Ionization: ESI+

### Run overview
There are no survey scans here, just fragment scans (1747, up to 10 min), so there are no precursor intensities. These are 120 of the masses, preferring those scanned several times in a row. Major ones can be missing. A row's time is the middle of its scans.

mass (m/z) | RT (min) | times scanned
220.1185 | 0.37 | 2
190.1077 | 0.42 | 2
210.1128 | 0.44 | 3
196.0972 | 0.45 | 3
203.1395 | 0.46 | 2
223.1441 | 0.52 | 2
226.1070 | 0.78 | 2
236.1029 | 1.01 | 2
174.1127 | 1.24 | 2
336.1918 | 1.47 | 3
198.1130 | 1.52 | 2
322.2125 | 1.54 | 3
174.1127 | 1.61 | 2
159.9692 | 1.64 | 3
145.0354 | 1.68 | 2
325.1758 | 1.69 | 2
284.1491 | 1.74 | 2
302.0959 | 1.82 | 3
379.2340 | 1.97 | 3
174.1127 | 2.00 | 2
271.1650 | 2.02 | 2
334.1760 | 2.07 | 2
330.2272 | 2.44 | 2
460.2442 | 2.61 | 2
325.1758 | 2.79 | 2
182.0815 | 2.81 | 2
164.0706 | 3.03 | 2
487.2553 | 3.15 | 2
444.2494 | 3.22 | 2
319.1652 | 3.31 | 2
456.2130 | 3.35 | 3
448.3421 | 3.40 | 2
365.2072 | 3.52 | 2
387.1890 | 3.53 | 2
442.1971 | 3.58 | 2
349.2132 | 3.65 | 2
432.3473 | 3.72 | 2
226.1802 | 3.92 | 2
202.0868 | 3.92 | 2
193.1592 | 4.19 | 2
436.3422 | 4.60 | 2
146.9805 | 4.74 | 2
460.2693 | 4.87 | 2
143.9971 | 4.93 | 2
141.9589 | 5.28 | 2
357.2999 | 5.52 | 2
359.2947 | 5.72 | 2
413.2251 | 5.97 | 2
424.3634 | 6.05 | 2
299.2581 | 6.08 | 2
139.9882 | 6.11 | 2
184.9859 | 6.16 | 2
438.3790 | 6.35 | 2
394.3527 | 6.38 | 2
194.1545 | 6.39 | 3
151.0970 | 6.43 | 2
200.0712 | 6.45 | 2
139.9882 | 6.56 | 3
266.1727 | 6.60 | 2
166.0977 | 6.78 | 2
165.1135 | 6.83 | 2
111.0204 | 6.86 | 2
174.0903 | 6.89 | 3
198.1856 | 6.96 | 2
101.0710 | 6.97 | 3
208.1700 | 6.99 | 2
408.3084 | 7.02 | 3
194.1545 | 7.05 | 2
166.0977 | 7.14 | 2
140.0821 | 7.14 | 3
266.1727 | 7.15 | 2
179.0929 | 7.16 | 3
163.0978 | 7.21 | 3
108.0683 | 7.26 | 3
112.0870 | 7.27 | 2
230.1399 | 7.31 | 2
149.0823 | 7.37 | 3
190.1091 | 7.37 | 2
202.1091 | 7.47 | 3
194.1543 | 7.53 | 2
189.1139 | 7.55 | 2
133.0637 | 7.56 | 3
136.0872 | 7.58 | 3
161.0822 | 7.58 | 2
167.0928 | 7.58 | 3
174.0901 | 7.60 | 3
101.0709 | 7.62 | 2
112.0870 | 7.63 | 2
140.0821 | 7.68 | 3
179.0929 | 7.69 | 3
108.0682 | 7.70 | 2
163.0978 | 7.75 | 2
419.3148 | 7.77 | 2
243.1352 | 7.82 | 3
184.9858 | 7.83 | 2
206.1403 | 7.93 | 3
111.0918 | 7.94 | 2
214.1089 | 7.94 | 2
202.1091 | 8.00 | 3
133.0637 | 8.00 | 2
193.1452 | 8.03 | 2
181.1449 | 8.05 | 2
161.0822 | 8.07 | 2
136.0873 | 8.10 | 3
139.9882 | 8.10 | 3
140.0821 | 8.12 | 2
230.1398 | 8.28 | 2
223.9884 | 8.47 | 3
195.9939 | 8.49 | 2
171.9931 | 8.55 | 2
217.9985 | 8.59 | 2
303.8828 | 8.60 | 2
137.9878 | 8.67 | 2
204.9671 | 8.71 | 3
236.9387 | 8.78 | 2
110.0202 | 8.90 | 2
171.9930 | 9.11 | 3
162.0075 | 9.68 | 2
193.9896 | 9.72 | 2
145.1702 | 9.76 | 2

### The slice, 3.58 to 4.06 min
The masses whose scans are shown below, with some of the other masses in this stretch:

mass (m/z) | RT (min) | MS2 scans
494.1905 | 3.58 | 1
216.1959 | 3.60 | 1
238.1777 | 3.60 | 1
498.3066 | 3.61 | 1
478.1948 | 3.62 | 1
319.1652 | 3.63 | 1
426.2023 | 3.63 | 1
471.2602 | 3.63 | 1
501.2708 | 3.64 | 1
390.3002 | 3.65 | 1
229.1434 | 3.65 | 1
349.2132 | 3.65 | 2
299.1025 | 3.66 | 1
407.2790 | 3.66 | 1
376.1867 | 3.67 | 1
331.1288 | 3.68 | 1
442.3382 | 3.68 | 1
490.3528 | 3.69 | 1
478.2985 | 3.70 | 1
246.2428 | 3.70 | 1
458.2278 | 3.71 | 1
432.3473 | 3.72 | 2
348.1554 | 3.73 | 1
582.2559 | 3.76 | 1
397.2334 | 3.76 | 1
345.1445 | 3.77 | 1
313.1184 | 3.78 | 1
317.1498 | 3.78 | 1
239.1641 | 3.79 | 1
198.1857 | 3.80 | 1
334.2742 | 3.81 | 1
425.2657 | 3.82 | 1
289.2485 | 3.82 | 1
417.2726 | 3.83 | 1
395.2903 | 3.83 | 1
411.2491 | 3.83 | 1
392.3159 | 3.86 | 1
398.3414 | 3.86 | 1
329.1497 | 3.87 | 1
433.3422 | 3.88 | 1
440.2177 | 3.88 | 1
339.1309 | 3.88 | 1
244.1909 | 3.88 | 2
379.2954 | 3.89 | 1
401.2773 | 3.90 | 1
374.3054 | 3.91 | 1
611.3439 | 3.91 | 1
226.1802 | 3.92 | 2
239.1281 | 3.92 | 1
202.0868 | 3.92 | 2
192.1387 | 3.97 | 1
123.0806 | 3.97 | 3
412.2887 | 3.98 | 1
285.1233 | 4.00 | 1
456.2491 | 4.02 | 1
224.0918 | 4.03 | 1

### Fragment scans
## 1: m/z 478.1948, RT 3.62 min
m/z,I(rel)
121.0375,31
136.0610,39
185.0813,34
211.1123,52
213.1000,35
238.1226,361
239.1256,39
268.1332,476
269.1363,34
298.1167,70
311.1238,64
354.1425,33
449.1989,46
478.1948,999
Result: Ranked ion formulas (unconfirmed): C24H29N3NaO6+ 0.13.

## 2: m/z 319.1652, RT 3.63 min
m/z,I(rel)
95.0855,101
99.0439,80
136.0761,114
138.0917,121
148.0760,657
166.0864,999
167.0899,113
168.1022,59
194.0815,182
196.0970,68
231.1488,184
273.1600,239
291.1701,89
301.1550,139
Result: Ion formula C17H23N2O4+; adduct and structure open.
Fragment ions:
  301.1550 C17H21N2O3+
  291.1701 C16H23N2O3+
  273.1600 C16H21N2O2+
  231.1488 C14H19N2O+
  196.0970 C10H14NO3+
  194.0815 C10H12NO3+
  168.1022 C9H14NO2+
  166.0864 C9H12NO2+
  148.0760 C9H10NO+
  138.0917 C8H12NO+
  136.0761 C8H10NO+
  99.0439 C5H7O2+
  95.0855 C7H11+

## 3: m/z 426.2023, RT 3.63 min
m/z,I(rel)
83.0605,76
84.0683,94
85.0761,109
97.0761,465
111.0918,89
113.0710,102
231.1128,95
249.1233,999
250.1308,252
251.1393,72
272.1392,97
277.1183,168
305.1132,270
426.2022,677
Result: Best ion formula, uncertain: C23H28N3O5+.
Fragment ions:
  426.2022 C23H28N3O5+ (precursor)
  305.1132 C15H17N2O5+
  277.1183 C14H17N2O4+
  272.1392 C15H18N3O2+
  251.1393 C13H19N2O3+
  250.1308 C13H18N2O3+•
  249.1233 C13H17N2O3+
  231.1128 C13H15N2O2+
  113.0710 C5H9N2O+
  111.0918 C6H11N2+
  97.0761 C5H9N2+
  85.0761 C4H9N2+
  83.0605 C4H7N2+

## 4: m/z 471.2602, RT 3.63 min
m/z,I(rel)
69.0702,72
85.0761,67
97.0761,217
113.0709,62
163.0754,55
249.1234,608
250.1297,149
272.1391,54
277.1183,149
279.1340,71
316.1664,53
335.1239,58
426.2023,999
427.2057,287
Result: Best ion formula, uncertain: C25H35N4O5+.
Fragment ions:
  426.2023 C23H28N3O5+
  316.1664 C17H22N3O3+
  279.1340 C14H19N2O4+
  277.1183 C14H17N2O4+
  272.1391 C15H18N3O2+
  249.1234 C13H17N2O3+
  163.0754 C10H11O2+
  113.0709 C5H9N2O+
  97.0761 C5H9N2+
  85.0761 C4H9N2+
  69.0702 C5H9+

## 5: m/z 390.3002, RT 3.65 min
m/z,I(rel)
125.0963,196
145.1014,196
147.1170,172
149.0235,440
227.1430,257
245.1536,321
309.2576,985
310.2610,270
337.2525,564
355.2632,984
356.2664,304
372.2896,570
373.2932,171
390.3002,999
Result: Ion formula C24H40NO3+; adduct and structure open. Class: Steroids and steroid derivatives.
Fragment ions:
  390.3002 C24H40NO3+ (precursor)
  372.2896 C24H38NO2+
  355.2632 C24H35O2+
  337.2525 C24H33O+
  309.2576 C23H33+
  245.1536 C16H21O2+
  149.0235 C8H5O3+
  147.1170 C11H15+
  145.1014 C11H13+
  125.0963 C8H13O+

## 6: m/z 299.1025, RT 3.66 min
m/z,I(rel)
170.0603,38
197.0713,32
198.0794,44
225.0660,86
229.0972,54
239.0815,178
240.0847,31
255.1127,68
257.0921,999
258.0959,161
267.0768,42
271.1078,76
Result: Ranked ion formulas (unconfirmed): C16H15N2O4+ 0.66. If right, neutral C16H14N2O4, [M+H]+. Assuming C16H15N2O4+: fragments: 271.1078 C15H15N2O3+, 267.0768 C15H11N2O3+, 257.0921 C14H13N2O3+, 255.1127 C15H15N2O2+, 239.0815 C14H11N2O2+, 229.0972 C13H13N2O2+, 225.0660 C13H9N2O2+. Precursor loses C2H2O to 257.0921, C2H4O2 to 239.0815.

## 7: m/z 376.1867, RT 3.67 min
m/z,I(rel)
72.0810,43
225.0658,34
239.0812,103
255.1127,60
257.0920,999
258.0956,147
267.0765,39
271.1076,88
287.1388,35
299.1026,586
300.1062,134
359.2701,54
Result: Likely formula C19H22N2O5 ([M+NH4]+, ion C19H26N3O5+).
Fragment ions:
  299.1026 C16H15N2O4+
  271.1076 C15H15N2O3+
  257.0920 C14H13N2O3+
  255.1127 C15H15N2O2+
  72.0810 C4H10N+

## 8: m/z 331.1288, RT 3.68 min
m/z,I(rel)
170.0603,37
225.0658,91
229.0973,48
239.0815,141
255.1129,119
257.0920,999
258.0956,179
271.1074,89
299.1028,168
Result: Likely formula C17H18N2O5 ([M+H]+, ion C17H19N2O5+).
Fragment ions:
  299.1028 C16H15N2O4+
  271.1074 C15H15N2O3+
  257.0920 C14H13N2O3+
  255.1129 C15H15N2O2+
  239.0815 C14H11N2O2+
  229.0973 C13H13N2O2+
  225.0658 C13H9N2O2+

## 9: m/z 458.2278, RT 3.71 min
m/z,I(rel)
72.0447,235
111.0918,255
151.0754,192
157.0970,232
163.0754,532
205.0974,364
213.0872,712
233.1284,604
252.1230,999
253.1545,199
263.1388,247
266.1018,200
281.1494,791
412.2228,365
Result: Ranked ion formulas (unconfirmed): C24H32N3O6+ 0.26. Precursor loses CH2O2 to 412.2228. Fragments with one fitting formula: 157.0970 C7H13N2O2+, 111.0918 C6H11N2+, 72.0447 C3H6NO+.

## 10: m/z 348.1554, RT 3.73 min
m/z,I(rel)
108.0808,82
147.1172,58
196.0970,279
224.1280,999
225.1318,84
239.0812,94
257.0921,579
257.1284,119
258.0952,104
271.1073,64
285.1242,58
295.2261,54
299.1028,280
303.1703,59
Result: Elutes with scan 8, and the two masses fit one molecule, C17H18N2O5, as [M+H]+ there and [M+NH4]+ here. The ion is then C17H22N3O5+.
Fragment ions:
  299.1028 C16H15N2O4+
  285.1242 C16H17N2O3+
  271.1073 C15H15N2O3+
  257.1284 C15H17N2O2+
  257.0921 C14H13N2O3+
  239.0812 C14H11N2O2+
  224.1280 C12H18NO3+
  196.0970 C10H14NO3+
  147.1172 C11H15+
  108.0808 C7H10N+

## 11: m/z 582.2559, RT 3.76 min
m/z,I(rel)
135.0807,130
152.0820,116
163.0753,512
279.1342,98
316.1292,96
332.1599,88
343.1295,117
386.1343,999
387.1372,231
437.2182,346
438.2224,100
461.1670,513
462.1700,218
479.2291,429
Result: Ranked ion formulas (unconfirmed): C29H36N5O8+ 0.12. Fragments with one fitting formula: 152.0820 C7H10N3O+, 135.0807 C9H11O+.

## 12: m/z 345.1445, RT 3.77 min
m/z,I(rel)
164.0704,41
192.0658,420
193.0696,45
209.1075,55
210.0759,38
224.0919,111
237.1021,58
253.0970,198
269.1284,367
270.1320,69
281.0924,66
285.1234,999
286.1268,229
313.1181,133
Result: Likely formula C18H20N2O5 ([M+H]+, ion C18H21N2O5+).
Fragment ions:
  313.1181 C17H17N2O4+
  285.1234 C16H17N2O3+
  281.0924 C16H13N2O3+
  269.1284 C16H17N2O2+
  253.0970 C15H13N2O2+
  237.1021 C15H13N2O+
  224.0919 C11H14NO4+
  209.1075 C14H13N2+
  192.0658 C10H10NO3+
  164.0704 C9H10NO2+
Structure candidates for C18H20N2O5 [M+H]+, most likely first:
  COC(=O)C1=C(C)N=C(C)C(C(=O)OC)C1c1ccccc1NC=O (in silico), p=11%
  none of these, p=89%

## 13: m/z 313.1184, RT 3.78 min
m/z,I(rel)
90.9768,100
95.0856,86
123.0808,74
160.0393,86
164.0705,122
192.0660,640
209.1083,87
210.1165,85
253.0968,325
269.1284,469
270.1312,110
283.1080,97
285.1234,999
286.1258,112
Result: Best ion formula, uncertain: C17H17N2O4+.
Fragment ions:
  285.1234 C16H17N2O3+
  283.1080 C16H15N2O3+
  269.1284 C16H17N2O2+
  253.0968 C15H13N2O2+
  209.1083 C14H13N2+
  192.0660 C10H10NO3+
  164.0705 C9H10NO2+
  160.0393 C9H6NO2+
  123.0808 C8H11O+
  95.0856 C7H11+

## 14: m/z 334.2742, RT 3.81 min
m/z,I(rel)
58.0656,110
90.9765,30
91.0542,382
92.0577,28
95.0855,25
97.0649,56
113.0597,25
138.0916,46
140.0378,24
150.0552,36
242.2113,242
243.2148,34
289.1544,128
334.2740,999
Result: Likely formula C21H36NO2 ([M]+, ion C21H36NO2+). Class: Benzene and substituted derivatives.
Fragment ions:
  334.2740 C21H36NO2+ (precursor)
  242.2113 C14H28NO2+
  150.0552 C8H8NO2+
  138.0916 C8H12NO+
  113.0597 C6H9O2+
  97.0649 C6H9O+
  95.0855 C7H11+
  91.0542 C7H7+
  58.0656 C3H8N+
Structure candidates for C21H36NO2 [M]+, most likely first:
  C[N+](C)(CCCCCCCCCCCC(=O)O)Cc1ccccc1 (in silico), p=20%
  none of these, p=80%

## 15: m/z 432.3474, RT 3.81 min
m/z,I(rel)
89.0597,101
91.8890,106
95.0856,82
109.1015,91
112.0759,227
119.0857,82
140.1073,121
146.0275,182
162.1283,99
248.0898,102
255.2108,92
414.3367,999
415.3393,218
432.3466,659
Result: Ion formula C27H46NO3+; adduct and structure open.
Fragment ions:
  432.3466 C27H46NO3+ (precursor)
  414.3367 C27H44NO2+
  255.2108 C19H27+
  162.1283 C11H16N+
  140.1073 C8H14NO+
  119.0857 C9H11+
  112.0759 C6H10NO+
  109.1015 C8H13+
  95.0856 C7H11+

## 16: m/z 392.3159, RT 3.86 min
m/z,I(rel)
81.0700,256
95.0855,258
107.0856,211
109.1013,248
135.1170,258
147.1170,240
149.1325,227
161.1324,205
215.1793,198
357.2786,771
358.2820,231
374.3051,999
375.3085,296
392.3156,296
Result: Ion formula C24H42NO3+; adduct and structure open. Class: Steroids and steroid derivatives.
Fragment ions:
  392.3156 C24H42NO3+ (precursor)
  374.3051 C24H40NO2+
  357.2786 C24H37O2+
  215.1793 C16H23+
  161.1324 C12H17+
  149.1325 C11H17+
  147.1170 C11H15+
  135.1170 C10H15+
  109.1013 C8H13+
  107.0856 C8H11+
  95.0855 C7H11+
  81.0700 C6H9+

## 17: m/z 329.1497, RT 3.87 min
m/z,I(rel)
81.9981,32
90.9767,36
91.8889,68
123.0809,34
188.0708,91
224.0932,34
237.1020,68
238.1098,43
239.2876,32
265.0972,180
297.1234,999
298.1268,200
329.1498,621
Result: Likely formula C18H20N2O4 ([M+H]+, ion C18H21N2O4+).
Fragment ions:
  329.1498 C18H21N2O4+ (precursor)
  297.1234 C17H17N2O3+
  265.0972 C16H13N2O2+
  237.1020 C15H13N2O+
  188.0708 C11H10NO2+

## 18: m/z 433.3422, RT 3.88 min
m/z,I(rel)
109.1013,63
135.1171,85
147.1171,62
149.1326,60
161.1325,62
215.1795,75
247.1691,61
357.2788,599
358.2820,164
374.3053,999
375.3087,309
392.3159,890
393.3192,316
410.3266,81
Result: Best ion formula, uncertain: C26H45N2O3+. This ion alone may not settle the call.
Fragment ions:
  392.3159 C24H42NO3+
  374.3053 C24H40NO2+
  357.2788 C24H37O2+
  247.1691 C16H23O2+
  215.1795 C16H23+
  161.1325 C12H17+
  149.1326 C11H17+
  147.1171 C11H15+
  135.1171 C10H15+
  109.1013 C8H13+

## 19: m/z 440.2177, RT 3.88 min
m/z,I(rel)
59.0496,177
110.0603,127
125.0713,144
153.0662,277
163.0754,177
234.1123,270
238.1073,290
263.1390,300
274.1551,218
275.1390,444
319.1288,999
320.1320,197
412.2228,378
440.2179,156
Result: Ranked ion formulas (unconfirmed): C24H30N3O5+ 0.65. If right, neutral C24H29N3O5, [M+H]+. Assuming C24H30N3O5+: peaks explained: 412.2228 C23H30N3O4+, 319.1288 C16H19N2O5+, 275.1390 C15H19N2O3+, 274.1551 C15H20N3O2+, 263.1390 C14H19N2O3+, 238.1073 C12H16NO4+, 234.1123 C13H16NO3+, 163.0754 C10H11O2+, 153.0662 C7H9N2O2+, 125.0713 C6H9N2O+, 110.0603 C6H8NO+, 59.0496 C3H7O+. Precursor loses CO to 412.2228.

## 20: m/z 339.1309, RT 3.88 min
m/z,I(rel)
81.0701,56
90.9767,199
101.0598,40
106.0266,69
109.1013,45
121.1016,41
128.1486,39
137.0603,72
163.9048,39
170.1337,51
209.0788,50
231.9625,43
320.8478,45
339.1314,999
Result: Best ion formula, uncertain: C17H20N2NaO4+. This ion alone may not settle the call.

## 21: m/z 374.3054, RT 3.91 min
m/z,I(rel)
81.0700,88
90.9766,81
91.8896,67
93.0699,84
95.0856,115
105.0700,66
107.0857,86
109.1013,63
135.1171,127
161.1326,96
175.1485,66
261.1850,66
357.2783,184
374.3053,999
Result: Ion formula C24H40NO2+; adduct and structure open. Class: Steroids and steroid derivatives.
Fragment ions:
  374.3053 C24H40NO2+ (precursor)
  357.2783 C24H37O2+
  261.1850 C17H25O2+
  175.1485 C13H19+
  161.1326 C12H17+
  135.1171 C10H15+
  109.1013 C8H13+
  107.0857 C8H11+
  105.0700 C8H9+
  95.0856 C7H11+
  93.0699 C7H9+
  81.0700 C6H9+

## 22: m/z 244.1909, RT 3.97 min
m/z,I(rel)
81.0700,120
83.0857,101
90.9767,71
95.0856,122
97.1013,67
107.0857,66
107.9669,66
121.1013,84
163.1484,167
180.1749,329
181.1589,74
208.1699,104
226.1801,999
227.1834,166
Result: Likely formula C13H25NO3 ([M+H]+, ion C13H26NO3+).
Fragment ions:
  226.1801 C13H24NO2+
  208.1699 C13H22NO+
  181.1589 C12H21O+
  180.1749 C12H22N+
  163.1484 C12H19+
  121.1013 C9H13+
  107.0857 C8H11+
  97.1013 C7H13+
  95.0856 C7H11+
  83.0857 C6H11+
  81.0700 C6H9+
Structure candidates for C13H25NO3 [M+H]+, most likely first:
  13-amino-13-oxotridecanoic acid, NC(=O)CCCCCCCCCCCC(=O)O (in silico), p=21%
  none of these, p=79%

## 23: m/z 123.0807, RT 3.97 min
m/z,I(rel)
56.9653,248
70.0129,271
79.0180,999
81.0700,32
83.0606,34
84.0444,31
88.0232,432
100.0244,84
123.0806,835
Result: Likely formula C8H10O ([M+H]+, ion C8H11O+).
Fragment ions:
  123.0806 C8H11O+ (precursor)
  79.0180 C5H3O+

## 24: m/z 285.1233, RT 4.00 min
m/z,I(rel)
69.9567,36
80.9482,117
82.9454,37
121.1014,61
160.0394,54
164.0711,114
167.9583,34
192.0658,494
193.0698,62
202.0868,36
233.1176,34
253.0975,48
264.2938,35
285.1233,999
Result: Likely formula C16H16N2O3 ([M+H]+, ion C16H17N2O3+).
Fragment ions:
  285.1233 C16H17N2O3+ (precursor)
  253.0975 C15H13N2O2+
  202.0868 C12H12NO2+
  192.0658 C10H10NO3+
  164.0711 C9H10NO2+
  160.0394 C9H6NO2+
  121.1014 C9H13+

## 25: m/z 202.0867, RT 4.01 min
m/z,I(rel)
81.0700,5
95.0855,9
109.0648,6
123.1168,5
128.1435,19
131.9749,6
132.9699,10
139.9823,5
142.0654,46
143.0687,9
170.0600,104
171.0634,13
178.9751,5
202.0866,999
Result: Ion formula C12H12NO2+; adduct and structure open.
Fragment ions:
  202.0866 C12H12NO2+ (precursor)
  170.0600 C11H8NO+
  142.0654 C10H8N+
  109.0648 C7H9O+
  81.0700 C6H9+

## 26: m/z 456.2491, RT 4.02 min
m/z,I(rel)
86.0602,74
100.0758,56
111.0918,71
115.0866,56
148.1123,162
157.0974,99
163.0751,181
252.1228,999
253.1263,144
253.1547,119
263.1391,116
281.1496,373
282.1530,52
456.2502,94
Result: Best ion formula, uncertain: C25H34N3O5+.
Fragment ions:
  456.2502 C25H34N3O5+ (precursor)
  281.1496 C14H21N2O4+
  263.1391 C14H19N2O3+
  253.1547 C13H21N2O3+
  252.1228 C13H18NO4+
  163.0751 C10H11O2+
  157.0974 C7H13N2O2+
  148.1123 C10H14N+
  115.0866 C5H11N2O+
  111.0918 C6H11N2+
  100.0758 C5H10NO+
  86.0602 C4H8NO+

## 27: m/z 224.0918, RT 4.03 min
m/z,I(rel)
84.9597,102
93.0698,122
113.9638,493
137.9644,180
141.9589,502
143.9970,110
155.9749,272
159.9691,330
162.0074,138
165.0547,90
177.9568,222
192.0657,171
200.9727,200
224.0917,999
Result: Best ion formula, uncertain: C11H14NO4+. The call may need more than this one scan. Some main peaks are unassigned, so the spectrum may be mixed.

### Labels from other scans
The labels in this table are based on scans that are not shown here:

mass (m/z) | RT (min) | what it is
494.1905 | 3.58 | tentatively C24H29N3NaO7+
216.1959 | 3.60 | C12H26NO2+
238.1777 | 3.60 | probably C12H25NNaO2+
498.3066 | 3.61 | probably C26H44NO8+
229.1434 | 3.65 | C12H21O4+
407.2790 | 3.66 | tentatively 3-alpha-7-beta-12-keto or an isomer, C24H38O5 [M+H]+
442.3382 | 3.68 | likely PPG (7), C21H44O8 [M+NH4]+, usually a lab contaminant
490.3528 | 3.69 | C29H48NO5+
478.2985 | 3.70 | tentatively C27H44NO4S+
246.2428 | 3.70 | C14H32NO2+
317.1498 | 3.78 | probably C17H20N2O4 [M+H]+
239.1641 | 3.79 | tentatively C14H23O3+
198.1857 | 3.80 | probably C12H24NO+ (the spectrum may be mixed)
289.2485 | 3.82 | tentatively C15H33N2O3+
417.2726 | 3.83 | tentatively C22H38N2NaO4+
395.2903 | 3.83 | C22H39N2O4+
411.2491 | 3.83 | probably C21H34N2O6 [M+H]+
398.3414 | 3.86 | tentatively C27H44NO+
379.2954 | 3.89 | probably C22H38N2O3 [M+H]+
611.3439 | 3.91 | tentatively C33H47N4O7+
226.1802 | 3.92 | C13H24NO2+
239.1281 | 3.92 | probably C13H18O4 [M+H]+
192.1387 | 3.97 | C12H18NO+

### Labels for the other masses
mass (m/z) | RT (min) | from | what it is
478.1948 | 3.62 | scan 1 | not assigned
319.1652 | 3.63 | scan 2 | C17H23N2O4+
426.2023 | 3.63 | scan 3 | tentatively C23H28N3O5+
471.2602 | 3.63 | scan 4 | tentatively C25H35N4O5+
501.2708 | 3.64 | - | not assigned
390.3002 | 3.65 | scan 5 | C24H40NO3+
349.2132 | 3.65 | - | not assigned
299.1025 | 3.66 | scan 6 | not assigned
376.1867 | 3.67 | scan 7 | probably C19H22N2O5 [M+NH4]+
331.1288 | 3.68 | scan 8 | probably C17H18N2O5 [M+H]+
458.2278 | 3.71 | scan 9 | not assigned
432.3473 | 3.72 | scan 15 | C27H46NO3+
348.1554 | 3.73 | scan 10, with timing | probably [M+NH4]+ of the molecule that gives 331.1288 (C17H18N2O5)
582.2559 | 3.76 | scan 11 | not assigned
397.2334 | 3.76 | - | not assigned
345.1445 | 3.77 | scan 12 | probably C18H20N2O5 [M+H]+
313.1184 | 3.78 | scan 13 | tentatively C17H17N2O4+
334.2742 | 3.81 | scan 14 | probably C21H36NO2 [M]+
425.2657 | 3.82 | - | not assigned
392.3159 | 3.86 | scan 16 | C24H42NO3+
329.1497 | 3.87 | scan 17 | probably C18H20N2O4 [M+H]+
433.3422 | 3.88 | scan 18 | tentatively C26H45N2O3+
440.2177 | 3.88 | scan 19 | not assigned
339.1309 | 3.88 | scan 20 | tentatively C17H20N2NaO4+
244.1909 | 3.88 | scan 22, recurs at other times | probably C13H25NO3 [M+H]+ (perhaps background, or a peak's tail)
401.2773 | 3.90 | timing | probably [M+Na]+ of the molecule that gives 379.2954 (C22H38N2O3)
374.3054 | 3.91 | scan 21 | C24H40NO2+
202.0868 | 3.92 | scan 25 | C12H12NO2+
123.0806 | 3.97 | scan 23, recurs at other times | probably C8H10O [M+H]+ (perhaps background, or a peak's tail)
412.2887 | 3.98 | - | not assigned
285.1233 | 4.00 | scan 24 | probably C16H16N2O3 [M+H]+
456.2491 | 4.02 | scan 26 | tentatively C25H34N3O5+
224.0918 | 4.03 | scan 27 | tentatively C11H14NO4+ (the spectrum may be mixed)

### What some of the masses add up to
- At 3.68 min, 2 masses probably come from one molecule, C17H18N2O5: 331.1288 [M+H]+ and 348.1554 [M+NH4]+.
- At 3.89 min, 2 masses probably come from one molecule, C22H38N2O3: 379.2954 [M+H]+ and 401.2773 [M+Na]+.